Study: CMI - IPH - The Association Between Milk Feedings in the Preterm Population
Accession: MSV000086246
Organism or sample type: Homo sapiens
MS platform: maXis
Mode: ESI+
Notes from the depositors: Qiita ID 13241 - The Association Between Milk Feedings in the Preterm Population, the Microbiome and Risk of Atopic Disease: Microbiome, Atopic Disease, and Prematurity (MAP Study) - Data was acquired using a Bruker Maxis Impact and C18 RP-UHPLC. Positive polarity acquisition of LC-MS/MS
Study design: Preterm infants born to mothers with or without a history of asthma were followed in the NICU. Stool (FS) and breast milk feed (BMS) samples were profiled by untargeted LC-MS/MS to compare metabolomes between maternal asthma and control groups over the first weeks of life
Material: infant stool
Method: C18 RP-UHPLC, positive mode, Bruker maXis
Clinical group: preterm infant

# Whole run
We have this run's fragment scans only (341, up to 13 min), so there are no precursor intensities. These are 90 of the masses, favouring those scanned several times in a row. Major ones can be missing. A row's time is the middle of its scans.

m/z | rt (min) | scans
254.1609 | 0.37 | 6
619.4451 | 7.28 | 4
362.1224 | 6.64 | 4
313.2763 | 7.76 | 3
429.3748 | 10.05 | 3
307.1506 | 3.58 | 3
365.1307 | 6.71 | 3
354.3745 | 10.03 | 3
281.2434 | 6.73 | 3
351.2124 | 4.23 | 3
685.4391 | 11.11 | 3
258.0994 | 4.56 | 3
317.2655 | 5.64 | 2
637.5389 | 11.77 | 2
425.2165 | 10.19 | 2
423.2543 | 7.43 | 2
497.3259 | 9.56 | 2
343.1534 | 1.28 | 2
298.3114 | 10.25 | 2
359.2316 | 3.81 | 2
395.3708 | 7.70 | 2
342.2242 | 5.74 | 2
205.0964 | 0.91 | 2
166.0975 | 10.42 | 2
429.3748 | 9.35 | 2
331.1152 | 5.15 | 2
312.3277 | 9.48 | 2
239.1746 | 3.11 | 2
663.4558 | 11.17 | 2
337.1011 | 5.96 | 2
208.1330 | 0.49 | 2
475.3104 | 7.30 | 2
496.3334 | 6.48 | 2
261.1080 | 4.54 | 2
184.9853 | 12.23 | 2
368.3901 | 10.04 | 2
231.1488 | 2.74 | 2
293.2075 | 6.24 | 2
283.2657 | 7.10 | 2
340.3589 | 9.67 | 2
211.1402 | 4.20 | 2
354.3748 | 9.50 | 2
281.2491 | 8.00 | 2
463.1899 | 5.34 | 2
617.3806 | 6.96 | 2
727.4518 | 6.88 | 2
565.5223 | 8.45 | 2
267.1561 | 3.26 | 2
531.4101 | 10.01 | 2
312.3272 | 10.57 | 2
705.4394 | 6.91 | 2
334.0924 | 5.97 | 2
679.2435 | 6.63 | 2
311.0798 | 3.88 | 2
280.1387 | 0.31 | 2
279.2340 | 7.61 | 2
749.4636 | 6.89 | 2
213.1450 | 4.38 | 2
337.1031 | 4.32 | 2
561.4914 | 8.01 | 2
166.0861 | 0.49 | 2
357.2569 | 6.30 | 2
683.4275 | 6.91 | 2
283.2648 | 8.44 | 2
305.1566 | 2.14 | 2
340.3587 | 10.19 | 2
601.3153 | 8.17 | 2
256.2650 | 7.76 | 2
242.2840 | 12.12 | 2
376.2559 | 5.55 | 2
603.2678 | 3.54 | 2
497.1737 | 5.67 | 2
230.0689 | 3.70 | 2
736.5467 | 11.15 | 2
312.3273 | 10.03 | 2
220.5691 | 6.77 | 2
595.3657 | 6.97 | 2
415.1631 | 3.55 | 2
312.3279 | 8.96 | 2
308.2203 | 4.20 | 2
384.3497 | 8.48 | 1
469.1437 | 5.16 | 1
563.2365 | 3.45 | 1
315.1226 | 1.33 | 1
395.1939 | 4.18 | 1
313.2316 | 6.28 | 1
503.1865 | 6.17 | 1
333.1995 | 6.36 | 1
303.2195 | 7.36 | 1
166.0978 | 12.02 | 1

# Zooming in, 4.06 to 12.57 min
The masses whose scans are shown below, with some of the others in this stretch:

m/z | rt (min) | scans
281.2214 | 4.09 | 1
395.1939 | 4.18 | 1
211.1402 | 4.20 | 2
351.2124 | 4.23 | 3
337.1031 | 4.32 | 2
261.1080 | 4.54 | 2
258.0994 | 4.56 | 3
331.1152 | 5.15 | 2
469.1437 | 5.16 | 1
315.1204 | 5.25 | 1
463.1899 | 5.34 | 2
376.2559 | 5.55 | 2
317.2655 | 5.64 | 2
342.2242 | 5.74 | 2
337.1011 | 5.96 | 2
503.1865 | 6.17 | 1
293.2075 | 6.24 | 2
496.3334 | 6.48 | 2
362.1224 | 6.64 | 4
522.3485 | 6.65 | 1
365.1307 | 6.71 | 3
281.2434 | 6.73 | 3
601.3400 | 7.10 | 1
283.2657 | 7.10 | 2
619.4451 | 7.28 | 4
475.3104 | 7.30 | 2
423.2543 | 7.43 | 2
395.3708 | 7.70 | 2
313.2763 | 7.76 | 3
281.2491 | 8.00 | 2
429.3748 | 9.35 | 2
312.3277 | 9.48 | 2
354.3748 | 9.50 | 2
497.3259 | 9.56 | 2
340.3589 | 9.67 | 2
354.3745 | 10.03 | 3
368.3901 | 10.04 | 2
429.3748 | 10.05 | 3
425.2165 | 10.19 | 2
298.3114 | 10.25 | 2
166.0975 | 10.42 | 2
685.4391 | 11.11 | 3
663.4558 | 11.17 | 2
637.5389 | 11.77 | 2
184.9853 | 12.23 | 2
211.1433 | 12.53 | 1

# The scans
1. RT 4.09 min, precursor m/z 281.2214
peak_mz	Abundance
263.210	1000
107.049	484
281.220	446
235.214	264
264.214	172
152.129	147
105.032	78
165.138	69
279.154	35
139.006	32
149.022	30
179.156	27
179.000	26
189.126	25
Best ion formula, uncertain: C16H29N2O2+.
Fragment ions:
- 281.220 C16H29N2O2+ (precursor)
- 263.210 C16H27N2O+ loss of H2O
- 165.138 C10H17N2+
- 107.049 C7H7O+
- 105.032 C7H5O+

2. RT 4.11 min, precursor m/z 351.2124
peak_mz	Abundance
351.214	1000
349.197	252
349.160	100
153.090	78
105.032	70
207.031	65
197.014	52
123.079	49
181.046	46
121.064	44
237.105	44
Best ion formula, uncertain: C18H32NaO5+. This scan alone may not settle the call.

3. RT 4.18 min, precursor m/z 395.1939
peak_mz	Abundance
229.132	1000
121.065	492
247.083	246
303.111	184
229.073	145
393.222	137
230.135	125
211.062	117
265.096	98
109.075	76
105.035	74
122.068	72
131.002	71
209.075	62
C18H32KN2O5+; most likely C18H32N2O5 as [M+K]+. No structure assigned. Class: Carboxylic acids and derivatives. This ion alone may not settle the call.
Fragment ions:
- 265.096 C11H18KN2O3+
- 247.083 C11H16KN2O2+
- 229.132 C9H22KN2O2+
- 209.075 C13H14K+
- 131.002 C5H4KN2+
- 121.065 C8H9O+
- 109.075 C6H9N2+
- 105.035 C7H5O+

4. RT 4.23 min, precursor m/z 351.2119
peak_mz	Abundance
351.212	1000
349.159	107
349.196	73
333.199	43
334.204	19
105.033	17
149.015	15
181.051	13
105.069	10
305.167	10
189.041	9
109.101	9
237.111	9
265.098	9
Best ion formula, uncertain: C18H32NaO5+.

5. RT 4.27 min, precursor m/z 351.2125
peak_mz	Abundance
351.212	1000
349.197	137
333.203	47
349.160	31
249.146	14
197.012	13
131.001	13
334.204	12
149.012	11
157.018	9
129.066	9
Best ion formula, uncertain: C18H32NaO5+.

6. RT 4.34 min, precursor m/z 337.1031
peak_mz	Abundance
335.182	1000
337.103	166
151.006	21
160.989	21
Ion formula C18H18NaO5+; adduct and structure open. This ion alone may not settle the call. Some main peaks are unassigned, so the spectrum may be mixed.

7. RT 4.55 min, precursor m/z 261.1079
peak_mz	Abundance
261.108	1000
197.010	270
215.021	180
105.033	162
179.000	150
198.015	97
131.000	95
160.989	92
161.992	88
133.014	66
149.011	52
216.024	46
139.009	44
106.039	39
Best ion formula, uncertain: C13H18NaO4+. This ion alone may not settle the call.

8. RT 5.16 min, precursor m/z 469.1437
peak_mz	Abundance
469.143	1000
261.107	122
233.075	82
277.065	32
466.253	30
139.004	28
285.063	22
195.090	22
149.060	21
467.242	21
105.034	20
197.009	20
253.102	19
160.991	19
Best ion formula, uncertain: C23H26NaO9+. This ion alone may not settle the call.

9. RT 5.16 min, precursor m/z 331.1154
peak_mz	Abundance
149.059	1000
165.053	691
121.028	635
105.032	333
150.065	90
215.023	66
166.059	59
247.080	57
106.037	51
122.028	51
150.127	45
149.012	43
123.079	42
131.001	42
C18H19O6+; most likely C18H18O6 as [M+H]+. No structure assigned. Class: Benzene and substituted derivatives.
Fragment ions:
- 149.059 C9H9O2+
- 123.079 C8H11O+
- 121.028 C7H5O2+
Ranked candidates for C18H18O6 [M+H]+:
- 0.16 O=C(OCCOCCOC(=O)c1ccc(O)cc1)c1ccccc1 (in silico)
- 0.03 O=C(OCCOCCOC(=O)c1ccccc1O)c1ccccc1 (in silico)
- 0.81 other

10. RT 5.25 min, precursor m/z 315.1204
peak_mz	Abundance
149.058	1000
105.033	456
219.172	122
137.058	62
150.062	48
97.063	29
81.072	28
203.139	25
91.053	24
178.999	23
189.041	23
Best ion formula, uncertain: C18H19O5+. This scan alone may not settle the call. Some main peaks are unassigned, so the spectrum may be mixed.

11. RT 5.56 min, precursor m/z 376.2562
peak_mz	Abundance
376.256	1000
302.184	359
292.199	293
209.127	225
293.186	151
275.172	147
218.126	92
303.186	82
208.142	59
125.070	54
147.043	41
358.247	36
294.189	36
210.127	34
Best ion formula, uncertain: C21H34N3O3+.
Fragment ions:
- 358.247 C21H32N3O2+ loss of H2O
- 302.184 C17H24N3O2+ loss of C4H10O
- 293.186 C16H25N2O3+ loss of C5H9N
- 209.127 C11H17N2O2+
- 125.070 C6H9N2O+
Ranked candidates for C21H33N3O3 [M+H]+:
- 0.43 CC(C)(C)C(=O)Nc1cc(NC(=O)C(C)(C)C)cc(NC(=O)C(C)(C)C)c1
- 0.04 CC(C)CC(=O)Nc1cc(NC(=O)C(C)(C)C)cc(NC(=O)C(C)(C)C)c1
- 0.53 other

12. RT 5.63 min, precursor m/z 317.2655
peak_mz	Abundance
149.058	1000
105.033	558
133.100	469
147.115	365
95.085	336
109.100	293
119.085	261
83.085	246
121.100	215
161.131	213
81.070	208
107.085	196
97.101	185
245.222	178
Ion formula C18H37O4+; adduct and structure open.

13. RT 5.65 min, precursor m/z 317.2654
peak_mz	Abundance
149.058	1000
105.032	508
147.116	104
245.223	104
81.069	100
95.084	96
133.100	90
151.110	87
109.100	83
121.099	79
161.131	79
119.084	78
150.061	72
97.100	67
C18H37O4+; most likely C18H36O4 as [M+H]+. No structure assigned. Some main peaks are unassigned, so the spectrum may be mixed.

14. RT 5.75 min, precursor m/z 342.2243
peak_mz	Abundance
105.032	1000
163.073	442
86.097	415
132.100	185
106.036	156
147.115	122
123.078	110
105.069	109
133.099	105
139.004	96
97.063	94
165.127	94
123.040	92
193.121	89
C18H32NO5+; most likely C18H31NO5 as [M+H]+. No structure assigned. Class: Carboxylic acids and derivatives. This scan alone may not settle the call.
Fragment ions:
- 193.121 C12H17O2+
- 165.127 C11H17O+
- 132.100 C6H14NO2+
- 105.069 C8H9+
- 105.032 C7H5O+
- 97.063 C6H9O+
- 86.097 C5H12N+

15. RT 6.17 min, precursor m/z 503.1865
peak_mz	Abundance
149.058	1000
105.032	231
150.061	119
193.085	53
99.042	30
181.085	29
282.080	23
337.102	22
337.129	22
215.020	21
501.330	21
Best ion formula, uncertain: C26H31O10+. This scan alone may not settle the call. Some main peaks are unassigned, so the spectrum may be mixed.

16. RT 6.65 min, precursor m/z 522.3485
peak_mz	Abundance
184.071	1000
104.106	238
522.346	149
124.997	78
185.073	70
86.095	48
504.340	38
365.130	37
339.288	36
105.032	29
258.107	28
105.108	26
Ion formula C26H53NO7P+; adduct and structure open.

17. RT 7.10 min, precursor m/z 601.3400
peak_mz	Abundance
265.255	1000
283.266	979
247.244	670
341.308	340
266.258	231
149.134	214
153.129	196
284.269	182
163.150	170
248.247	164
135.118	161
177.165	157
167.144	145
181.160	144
A weak lead: LPI 18:0, C27H53O12P, [M+H]+. This scan alone may not settle the call.
Fragment ions:
- 341.308 C21H41O3+
- 283.266 C18H35O2+
- 265.255 C18H33O+
- 247.244 C18H31+
- 181.160 C12H21O+
- 177.165 C13H21+
- 167.144 C11H19O+
- 163.150 C12H19+
- 153.129 C10H17O+
- 149.134 C11H17+
- 135.118 C10H15+

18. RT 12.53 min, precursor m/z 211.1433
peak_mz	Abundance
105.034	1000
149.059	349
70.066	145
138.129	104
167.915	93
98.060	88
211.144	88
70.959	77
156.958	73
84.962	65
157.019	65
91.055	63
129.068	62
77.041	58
Best ion formula, uncertain: C11H19N2O2+.
Fragment ions:
- 211.144 C11H19N2O2+ (precursor)
- 138.129 C9H16N+ loss of C2H3NO2
- 129.068 C5H9N2O2+ loss of C6H10
- 105.034 C7H5O+
- 98.060 C5H8NO+
- 91.055 C7H7+
- 70.066 C4H8N+

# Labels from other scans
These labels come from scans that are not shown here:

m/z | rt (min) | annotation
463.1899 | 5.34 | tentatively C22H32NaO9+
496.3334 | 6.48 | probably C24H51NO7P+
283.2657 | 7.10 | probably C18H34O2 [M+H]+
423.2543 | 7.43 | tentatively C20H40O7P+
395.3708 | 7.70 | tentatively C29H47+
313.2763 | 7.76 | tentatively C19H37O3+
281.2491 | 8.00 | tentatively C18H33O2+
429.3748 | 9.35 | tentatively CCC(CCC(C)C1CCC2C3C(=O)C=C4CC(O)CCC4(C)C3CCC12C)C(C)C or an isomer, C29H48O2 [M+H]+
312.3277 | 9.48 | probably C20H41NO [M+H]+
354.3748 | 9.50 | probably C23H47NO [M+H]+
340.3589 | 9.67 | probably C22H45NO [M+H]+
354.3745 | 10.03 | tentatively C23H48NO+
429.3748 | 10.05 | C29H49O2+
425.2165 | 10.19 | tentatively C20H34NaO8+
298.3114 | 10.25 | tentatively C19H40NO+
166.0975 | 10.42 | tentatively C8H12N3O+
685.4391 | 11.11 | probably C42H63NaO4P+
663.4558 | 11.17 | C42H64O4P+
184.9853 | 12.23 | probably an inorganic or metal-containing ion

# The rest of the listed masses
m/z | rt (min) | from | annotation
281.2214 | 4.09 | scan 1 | tentatively C16H29N2O2+
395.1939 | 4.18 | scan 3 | probably C18H32N2O5 [M+K]+
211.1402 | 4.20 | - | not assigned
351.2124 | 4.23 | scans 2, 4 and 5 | tentatively C18H32NaO5+
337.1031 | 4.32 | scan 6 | probably C18H18NaO5+ (the spectrum may be mixed)
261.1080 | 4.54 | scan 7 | tentatively C13H18NaO4+
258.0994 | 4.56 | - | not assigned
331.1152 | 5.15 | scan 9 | probably C18H18O6 [M+H]+
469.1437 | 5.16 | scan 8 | tentatively C23H26NaO9+
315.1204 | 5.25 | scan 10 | tentatively C18H19O5+ (the spectrum may be mixed)
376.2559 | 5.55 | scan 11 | tentatively C21H34N3O3+
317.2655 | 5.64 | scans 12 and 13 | probably C18H36O4 [M+H]+ (the spectrum may be mixed)
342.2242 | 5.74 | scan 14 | probably C18H31NO5 [M+H]+
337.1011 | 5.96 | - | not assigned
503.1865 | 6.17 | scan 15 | tentatively C26H31O10+ (the spectrum may be mixed)
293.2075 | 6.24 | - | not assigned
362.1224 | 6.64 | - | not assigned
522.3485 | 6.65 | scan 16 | probably C26H53NO7P+
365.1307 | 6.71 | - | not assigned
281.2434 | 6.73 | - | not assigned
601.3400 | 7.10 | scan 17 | tentatively LPI 18:0, C27H53O12P [M+H]+
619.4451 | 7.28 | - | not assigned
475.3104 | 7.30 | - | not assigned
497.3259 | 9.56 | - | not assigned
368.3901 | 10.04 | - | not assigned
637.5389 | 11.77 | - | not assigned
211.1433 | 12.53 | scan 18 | tentatively C11H19N2O2+